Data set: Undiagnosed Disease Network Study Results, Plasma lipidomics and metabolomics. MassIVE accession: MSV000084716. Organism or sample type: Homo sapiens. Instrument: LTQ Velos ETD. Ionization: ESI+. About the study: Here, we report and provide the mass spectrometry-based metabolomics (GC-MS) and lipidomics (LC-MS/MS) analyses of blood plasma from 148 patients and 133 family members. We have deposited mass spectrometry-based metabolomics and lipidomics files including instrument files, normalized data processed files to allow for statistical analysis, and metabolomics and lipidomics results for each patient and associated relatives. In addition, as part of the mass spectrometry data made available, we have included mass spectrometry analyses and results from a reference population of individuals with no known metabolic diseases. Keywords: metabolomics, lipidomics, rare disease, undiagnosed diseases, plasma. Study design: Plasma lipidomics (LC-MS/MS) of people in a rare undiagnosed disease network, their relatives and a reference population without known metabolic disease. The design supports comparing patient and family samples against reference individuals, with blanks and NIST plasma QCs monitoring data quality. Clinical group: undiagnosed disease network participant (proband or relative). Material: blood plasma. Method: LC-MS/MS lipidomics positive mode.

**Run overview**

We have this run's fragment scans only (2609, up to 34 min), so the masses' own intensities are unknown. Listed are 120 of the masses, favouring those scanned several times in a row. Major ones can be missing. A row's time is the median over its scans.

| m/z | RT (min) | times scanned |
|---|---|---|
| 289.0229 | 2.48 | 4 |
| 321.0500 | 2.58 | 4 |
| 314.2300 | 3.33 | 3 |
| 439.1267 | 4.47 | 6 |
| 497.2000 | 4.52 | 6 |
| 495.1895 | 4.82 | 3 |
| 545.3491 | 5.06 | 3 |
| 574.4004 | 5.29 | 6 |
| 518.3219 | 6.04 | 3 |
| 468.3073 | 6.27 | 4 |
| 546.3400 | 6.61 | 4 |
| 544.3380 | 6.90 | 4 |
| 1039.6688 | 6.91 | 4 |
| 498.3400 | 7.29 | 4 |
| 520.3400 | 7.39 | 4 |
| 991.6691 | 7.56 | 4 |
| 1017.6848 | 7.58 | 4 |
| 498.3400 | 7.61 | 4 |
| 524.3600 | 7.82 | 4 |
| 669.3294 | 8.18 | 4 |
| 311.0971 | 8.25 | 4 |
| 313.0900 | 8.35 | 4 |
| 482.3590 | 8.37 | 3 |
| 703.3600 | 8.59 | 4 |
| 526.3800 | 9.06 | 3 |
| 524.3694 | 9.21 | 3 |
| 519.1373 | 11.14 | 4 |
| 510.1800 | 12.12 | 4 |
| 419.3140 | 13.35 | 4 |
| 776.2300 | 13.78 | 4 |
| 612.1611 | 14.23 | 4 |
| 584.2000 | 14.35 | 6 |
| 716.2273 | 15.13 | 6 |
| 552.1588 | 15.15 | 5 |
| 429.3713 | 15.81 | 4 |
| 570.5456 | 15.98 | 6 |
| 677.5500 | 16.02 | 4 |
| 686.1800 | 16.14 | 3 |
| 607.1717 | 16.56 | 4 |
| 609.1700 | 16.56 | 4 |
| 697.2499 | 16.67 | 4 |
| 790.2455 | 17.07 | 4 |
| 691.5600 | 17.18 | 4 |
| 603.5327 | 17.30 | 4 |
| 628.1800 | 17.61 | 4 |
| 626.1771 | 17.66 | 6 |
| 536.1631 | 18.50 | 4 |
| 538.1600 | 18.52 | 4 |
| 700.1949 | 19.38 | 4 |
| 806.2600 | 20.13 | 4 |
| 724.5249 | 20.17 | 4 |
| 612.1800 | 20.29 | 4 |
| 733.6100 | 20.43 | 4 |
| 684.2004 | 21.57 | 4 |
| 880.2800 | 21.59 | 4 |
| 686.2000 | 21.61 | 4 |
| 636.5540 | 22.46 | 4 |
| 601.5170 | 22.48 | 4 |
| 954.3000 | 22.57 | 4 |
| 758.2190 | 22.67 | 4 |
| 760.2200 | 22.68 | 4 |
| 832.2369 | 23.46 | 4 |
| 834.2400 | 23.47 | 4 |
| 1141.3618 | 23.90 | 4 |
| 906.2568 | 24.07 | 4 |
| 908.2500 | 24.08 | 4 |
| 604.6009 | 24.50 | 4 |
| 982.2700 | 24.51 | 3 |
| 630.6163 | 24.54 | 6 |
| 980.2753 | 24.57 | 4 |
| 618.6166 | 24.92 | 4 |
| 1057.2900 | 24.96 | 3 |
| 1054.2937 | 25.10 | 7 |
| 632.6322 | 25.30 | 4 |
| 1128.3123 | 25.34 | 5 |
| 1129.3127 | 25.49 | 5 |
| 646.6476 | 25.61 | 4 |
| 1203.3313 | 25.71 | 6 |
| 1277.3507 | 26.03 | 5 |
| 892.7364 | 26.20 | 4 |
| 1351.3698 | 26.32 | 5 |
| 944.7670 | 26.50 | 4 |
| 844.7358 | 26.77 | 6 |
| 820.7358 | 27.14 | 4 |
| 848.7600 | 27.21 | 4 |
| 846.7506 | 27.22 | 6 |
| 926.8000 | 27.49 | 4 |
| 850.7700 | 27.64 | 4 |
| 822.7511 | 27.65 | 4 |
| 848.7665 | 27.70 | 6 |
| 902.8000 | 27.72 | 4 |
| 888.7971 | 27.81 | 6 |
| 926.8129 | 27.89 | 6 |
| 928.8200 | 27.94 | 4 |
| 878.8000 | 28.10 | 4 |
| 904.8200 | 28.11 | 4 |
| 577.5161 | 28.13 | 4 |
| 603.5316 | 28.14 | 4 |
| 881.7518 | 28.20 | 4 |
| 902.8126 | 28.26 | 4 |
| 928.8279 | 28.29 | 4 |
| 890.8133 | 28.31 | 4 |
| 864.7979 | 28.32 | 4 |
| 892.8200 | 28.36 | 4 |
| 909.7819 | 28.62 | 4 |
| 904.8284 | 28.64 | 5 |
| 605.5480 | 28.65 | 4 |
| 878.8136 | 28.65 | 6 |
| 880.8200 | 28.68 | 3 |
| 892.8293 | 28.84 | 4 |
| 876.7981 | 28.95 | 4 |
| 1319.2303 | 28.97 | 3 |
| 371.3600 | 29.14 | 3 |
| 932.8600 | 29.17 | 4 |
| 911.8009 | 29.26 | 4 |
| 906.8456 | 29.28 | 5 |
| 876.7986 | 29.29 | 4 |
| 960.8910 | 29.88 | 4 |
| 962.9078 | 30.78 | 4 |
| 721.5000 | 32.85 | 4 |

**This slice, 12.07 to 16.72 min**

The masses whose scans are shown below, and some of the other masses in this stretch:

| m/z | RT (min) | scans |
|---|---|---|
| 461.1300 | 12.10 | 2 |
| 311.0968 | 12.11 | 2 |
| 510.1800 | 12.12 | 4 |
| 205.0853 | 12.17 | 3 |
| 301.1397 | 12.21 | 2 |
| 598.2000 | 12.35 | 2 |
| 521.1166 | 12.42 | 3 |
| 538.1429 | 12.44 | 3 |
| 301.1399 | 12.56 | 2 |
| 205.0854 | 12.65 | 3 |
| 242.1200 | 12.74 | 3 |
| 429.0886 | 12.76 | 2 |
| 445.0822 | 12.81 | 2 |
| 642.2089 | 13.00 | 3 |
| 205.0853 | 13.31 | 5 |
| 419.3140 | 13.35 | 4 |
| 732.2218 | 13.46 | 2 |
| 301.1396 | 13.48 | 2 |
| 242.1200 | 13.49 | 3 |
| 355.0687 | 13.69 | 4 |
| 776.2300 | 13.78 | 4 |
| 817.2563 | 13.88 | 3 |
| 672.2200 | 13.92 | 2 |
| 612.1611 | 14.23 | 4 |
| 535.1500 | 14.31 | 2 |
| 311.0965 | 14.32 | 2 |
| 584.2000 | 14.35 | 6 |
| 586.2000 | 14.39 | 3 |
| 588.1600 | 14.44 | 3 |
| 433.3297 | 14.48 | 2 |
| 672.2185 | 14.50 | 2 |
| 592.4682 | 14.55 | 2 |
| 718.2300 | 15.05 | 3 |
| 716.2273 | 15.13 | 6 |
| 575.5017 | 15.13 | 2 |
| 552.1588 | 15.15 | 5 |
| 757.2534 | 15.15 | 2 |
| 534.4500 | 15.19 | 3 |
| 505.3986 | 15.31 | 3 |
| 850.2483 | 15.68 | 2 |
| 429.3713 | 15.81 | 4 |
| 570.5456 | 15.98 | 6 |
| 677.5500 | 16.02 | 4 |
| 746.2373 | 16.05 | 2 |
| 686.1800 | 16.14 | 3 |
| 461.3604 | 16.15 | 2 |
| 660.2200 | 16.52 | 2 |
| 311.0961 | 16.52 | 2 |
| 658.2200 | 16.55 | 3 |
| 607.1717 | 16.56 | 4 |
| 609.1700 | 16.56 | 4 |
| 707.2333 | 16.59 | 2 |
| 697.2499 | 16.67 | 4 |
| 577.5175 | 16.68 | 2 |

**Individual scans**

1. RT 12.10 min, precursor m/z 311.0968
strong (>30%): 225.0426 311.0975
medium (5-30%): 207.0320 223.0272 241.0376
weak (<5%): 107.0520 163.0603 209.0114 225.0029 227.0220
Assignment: Reads as siloxane background ion.

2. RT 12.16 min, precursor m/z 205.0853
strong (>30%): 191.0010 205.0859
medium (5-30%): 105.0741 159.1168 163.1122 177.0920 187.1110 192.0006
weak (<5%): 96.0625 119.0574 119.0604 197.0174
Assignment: Ion formula probably C12H13O3+. This scan alone may not settle the call.

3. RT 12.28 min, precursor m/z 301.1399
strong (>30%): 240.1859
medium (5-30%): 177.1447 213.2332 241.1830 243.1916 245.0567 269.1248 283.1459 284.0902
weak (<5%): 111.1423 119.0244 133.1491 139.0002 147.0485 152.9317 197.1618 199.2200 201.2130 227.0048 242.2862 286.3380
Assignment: Composition C16H22NaO4+; not identified further. Another ion of the same compound would help confirm this.

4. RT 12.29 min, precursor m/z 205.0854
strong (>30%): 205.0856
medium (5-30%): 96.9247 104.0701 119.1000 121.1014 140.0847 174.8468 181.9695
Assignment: Ion formula probably C12H13O3+. This scan alone may not settle the call.

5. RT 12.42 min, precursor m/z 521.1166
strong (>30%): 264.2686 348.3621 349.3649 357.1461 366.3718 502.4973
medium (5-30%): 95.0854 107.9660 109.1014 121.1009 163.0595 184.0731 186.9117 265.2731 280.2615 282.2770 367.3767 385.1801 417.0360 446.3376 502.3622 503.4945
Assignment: Low-mass fragments fit 121.1009 C9H13+, 109.1014 C8H13+, 95.0854 C7H11+. No confident formula. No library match.

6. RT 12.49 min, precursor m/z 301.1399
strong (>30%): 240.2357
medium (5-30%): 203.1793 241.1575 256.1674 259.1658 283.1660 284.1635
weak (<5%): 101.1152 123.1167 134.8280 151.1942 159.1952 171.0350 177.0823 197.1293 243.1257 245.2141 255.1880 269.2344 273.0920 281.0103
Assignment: Ion formula probably C16H22NaO4+. This scan alone may not settle the call.

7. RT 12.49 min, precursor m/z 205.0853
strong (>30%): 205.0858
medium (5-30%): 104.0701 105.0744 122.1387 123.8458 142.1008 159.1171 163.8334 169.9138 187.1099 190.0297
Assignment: Ion formula probably C12H13O3+. This scan alone may not settle the call.

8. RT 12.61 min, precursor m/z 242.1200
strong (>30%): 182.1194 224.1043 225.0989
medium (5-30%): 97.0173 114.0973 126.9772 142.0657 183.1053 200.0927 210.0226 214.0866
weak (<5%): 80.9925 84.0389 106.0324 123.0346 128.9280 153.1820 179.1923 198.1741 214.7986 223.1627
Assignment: Ion formula probably C12H20NO2S+. This scan alone may not settle the call. Much of the strong signal is not assigned to this ion.

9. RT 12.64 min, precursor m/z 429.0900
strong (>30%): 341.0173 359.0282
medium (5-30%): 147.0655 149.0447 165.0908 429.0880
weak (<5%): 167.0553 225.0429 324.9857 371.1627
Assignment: Reads as siloxane background ion.

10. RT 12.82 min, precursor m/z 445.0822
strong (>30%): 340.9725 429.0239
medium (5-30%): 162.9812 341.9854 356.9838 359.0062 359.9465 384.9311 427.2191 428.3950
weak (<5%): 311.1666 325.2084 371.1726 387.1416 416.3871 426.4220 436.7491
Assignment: Reads as siloxane background ion. This scan alone may not settle the call.

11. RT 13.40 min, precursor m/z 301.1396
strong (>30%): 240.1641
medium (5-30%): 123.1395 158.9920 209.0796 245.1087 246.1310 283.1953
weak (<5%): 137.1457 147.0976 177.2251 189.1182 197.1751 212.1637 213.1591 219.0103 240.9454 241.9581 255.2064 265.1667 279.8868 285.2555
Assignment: Composition C16H22NaO4+; not identified further. Another ion of the same compound would help confirm this.

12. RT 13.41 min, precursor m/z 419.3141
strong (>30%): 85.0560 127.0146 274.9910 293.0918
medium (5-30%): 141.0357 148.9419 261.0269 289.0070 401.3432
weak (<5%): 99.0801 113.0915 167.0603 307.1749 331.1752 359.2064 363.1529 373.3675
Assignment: Composition C26H43O4+; not identified further. This scan alone may not settle the call. Much of the strong signal is not assigned to this ion.

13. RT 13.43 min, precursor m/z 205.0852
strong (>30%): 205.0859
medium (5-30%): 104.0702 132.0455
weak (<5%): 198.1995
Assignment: Ion formula probably C12H13O3+. This scan alone may not settle the call.

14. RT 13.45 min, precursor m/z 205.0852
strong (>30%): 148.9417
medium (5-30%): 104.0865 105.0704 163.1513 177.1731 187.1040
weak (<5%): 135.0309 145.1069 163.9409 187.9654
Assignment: Ion formula probably C12H13O3+. This scan alone may not settle the call. Much of the strong signal is not assigned to this ion.

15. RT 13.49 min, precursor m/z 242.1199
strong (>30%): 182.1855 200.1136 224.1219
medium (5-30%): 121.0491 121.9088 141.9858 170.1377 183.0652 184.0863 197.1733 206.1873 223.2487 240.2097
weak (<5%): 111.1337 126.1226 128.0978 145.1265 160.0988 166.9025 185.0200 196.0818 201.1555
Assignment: Ion formula probably C12H20NO2S+. This scan alone may not settle the call. Much of the strong signal is not assigned to this ion.

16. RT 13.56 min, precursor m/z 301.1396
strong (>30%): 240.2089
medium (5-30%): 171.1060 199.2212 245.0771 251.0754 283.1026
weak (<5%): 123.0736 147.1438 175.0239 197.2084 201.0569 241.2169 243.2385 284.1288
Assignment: Ion formula probably C16H22NaO4+. This scan alone may not settle the call.

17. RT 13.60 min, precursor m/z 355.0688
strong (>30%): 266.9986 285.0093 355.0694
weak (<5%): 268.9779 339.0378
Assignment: Reads as siloxane background ion.

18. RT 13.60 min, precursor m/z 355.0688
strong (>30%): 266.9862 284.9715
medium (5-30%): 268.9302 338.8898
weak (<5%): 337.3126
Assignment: Reads as inorganic or metal-containing ion.

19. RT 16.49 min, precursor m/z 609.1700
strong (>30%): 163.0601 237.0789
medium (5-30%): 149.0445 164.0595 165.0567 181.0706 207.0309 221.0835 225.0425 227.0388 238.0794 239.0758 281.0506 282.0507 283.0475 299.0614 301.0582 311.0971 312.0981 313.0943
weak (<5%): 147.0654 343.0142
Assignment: Candidate ion formulas, none certain: C30H29N2O12+ 0.14. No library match.

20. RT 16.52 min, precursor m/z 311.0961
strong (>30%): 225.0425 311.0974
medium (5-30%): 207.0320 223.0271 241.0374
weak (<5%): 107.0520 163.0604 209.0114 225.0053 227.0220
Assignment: Reads as siloxane background ion.

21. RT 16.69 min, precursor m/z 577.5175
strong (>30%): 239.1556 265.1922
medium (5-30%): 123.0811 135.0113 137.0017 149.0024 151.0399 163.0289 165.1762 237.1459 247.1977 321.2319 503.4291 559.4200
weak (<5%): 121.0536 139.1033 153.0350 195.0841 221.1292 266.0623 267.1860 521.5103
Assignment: Composition C37H69O4+; not identified further. This scan alone may not settle the call. Much of the strong signal is not assigned to this ion.

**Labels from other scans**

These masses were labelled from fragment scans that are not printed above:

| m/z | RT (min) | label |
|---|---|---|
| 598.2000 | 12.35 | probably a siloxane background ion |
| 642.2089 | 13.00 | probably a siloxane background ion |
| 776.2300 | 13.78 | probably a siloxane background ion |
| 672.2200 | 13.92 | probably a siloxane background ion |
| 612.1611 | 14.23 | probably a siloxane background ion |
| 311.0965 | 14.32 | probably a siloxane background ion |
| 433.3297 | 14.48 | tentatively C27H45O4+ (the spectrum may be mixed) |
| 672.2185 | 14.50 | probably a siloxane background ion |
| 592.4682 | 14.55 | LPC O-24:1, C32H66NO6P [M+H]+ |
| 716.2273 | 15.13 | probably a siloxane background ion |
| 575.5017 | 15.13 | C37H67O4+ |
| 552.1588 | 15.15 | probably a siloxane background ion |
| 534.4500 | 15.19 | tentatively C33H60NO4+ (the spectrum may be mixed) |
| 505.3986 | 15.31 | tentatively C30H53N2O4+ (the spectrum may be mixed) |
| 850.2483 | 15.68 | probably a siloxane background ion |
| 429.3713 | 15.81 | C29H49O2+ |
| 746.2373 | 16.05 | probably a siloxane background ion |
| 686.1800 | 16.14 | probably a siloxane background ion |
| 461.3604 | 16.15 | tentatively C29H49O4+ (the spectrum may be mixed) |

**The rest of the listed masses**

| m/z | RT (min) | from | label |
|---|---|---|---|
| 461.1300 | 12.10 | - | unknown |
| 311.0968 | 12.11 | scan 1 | probably a siloxane background ion |
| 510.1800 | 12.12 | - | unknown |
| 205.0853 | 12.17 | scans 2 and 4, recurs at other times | tentatively C12H13O3+ (perhaps background, or a peak's tail) |
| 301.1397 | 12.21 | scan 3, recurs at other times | probably C16H22NaO4+ (perhaps background, or a peak's tail) |
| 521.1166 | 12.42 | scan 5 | unknown |
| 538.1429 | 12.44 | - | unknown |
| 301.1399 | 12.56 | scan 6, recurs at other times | tentatively C16H22NaO4+ (perhaps background, or a peak's tail) |
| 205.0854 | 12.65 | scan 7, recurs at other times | tentatively C12H13O3+ (perhaps background, or a peak's tail) |
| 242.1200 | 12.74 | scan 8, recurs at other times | tentatively C12H20NO2S+ (the spectrum may be mixed) (perhaps background, or a peak's tail) |
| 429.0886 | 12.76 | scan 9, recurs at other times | probably a siloxane background ion (perhaps background, or a peak's tail) |
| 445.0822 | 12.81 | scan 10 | probably a siloxane background ion |
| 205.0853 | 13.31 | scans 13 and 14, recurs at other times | tentatively C12H13O3+ (perhaps background, or a peak's tail) |
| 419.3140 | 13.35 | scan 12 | probably C26H43O4+ (the spectrum may be mixed) |
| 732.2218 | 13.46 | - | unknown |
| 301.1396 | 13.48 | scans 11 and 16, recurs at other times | probably C16H22NaO4+ (perhaps background, or a peak's tail) |
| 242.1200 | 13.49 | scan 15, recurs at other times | tentatively C12H20NO2S+ (the spectrum may be mixed) (perhaps background, or a peak's tail) |
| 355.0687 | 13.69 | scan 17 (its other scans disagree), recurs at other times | probably a siloxane background ion (perhaps background, or a peak's tail) |
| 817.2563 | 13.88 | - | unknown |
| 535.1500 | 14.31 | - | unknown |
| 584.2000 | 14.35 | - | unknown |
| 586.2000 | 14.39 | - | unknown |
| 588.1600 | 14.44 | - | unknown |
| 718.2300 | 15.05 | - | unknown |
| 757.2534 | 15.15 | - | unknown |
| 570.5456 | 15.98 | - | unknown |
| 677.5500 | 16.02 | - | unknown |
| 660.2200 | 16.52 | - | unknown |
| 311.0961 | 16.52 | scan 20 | probably a siloxane background ion |
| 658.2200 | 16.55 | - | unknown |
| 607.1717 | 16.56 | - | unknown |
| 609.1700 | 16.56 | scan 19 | unknown |
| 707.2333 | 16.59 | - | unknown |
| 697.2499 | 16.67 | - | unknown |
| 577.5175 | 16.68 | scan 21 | probably C37H69O4+ (the spectrum may be mixed) |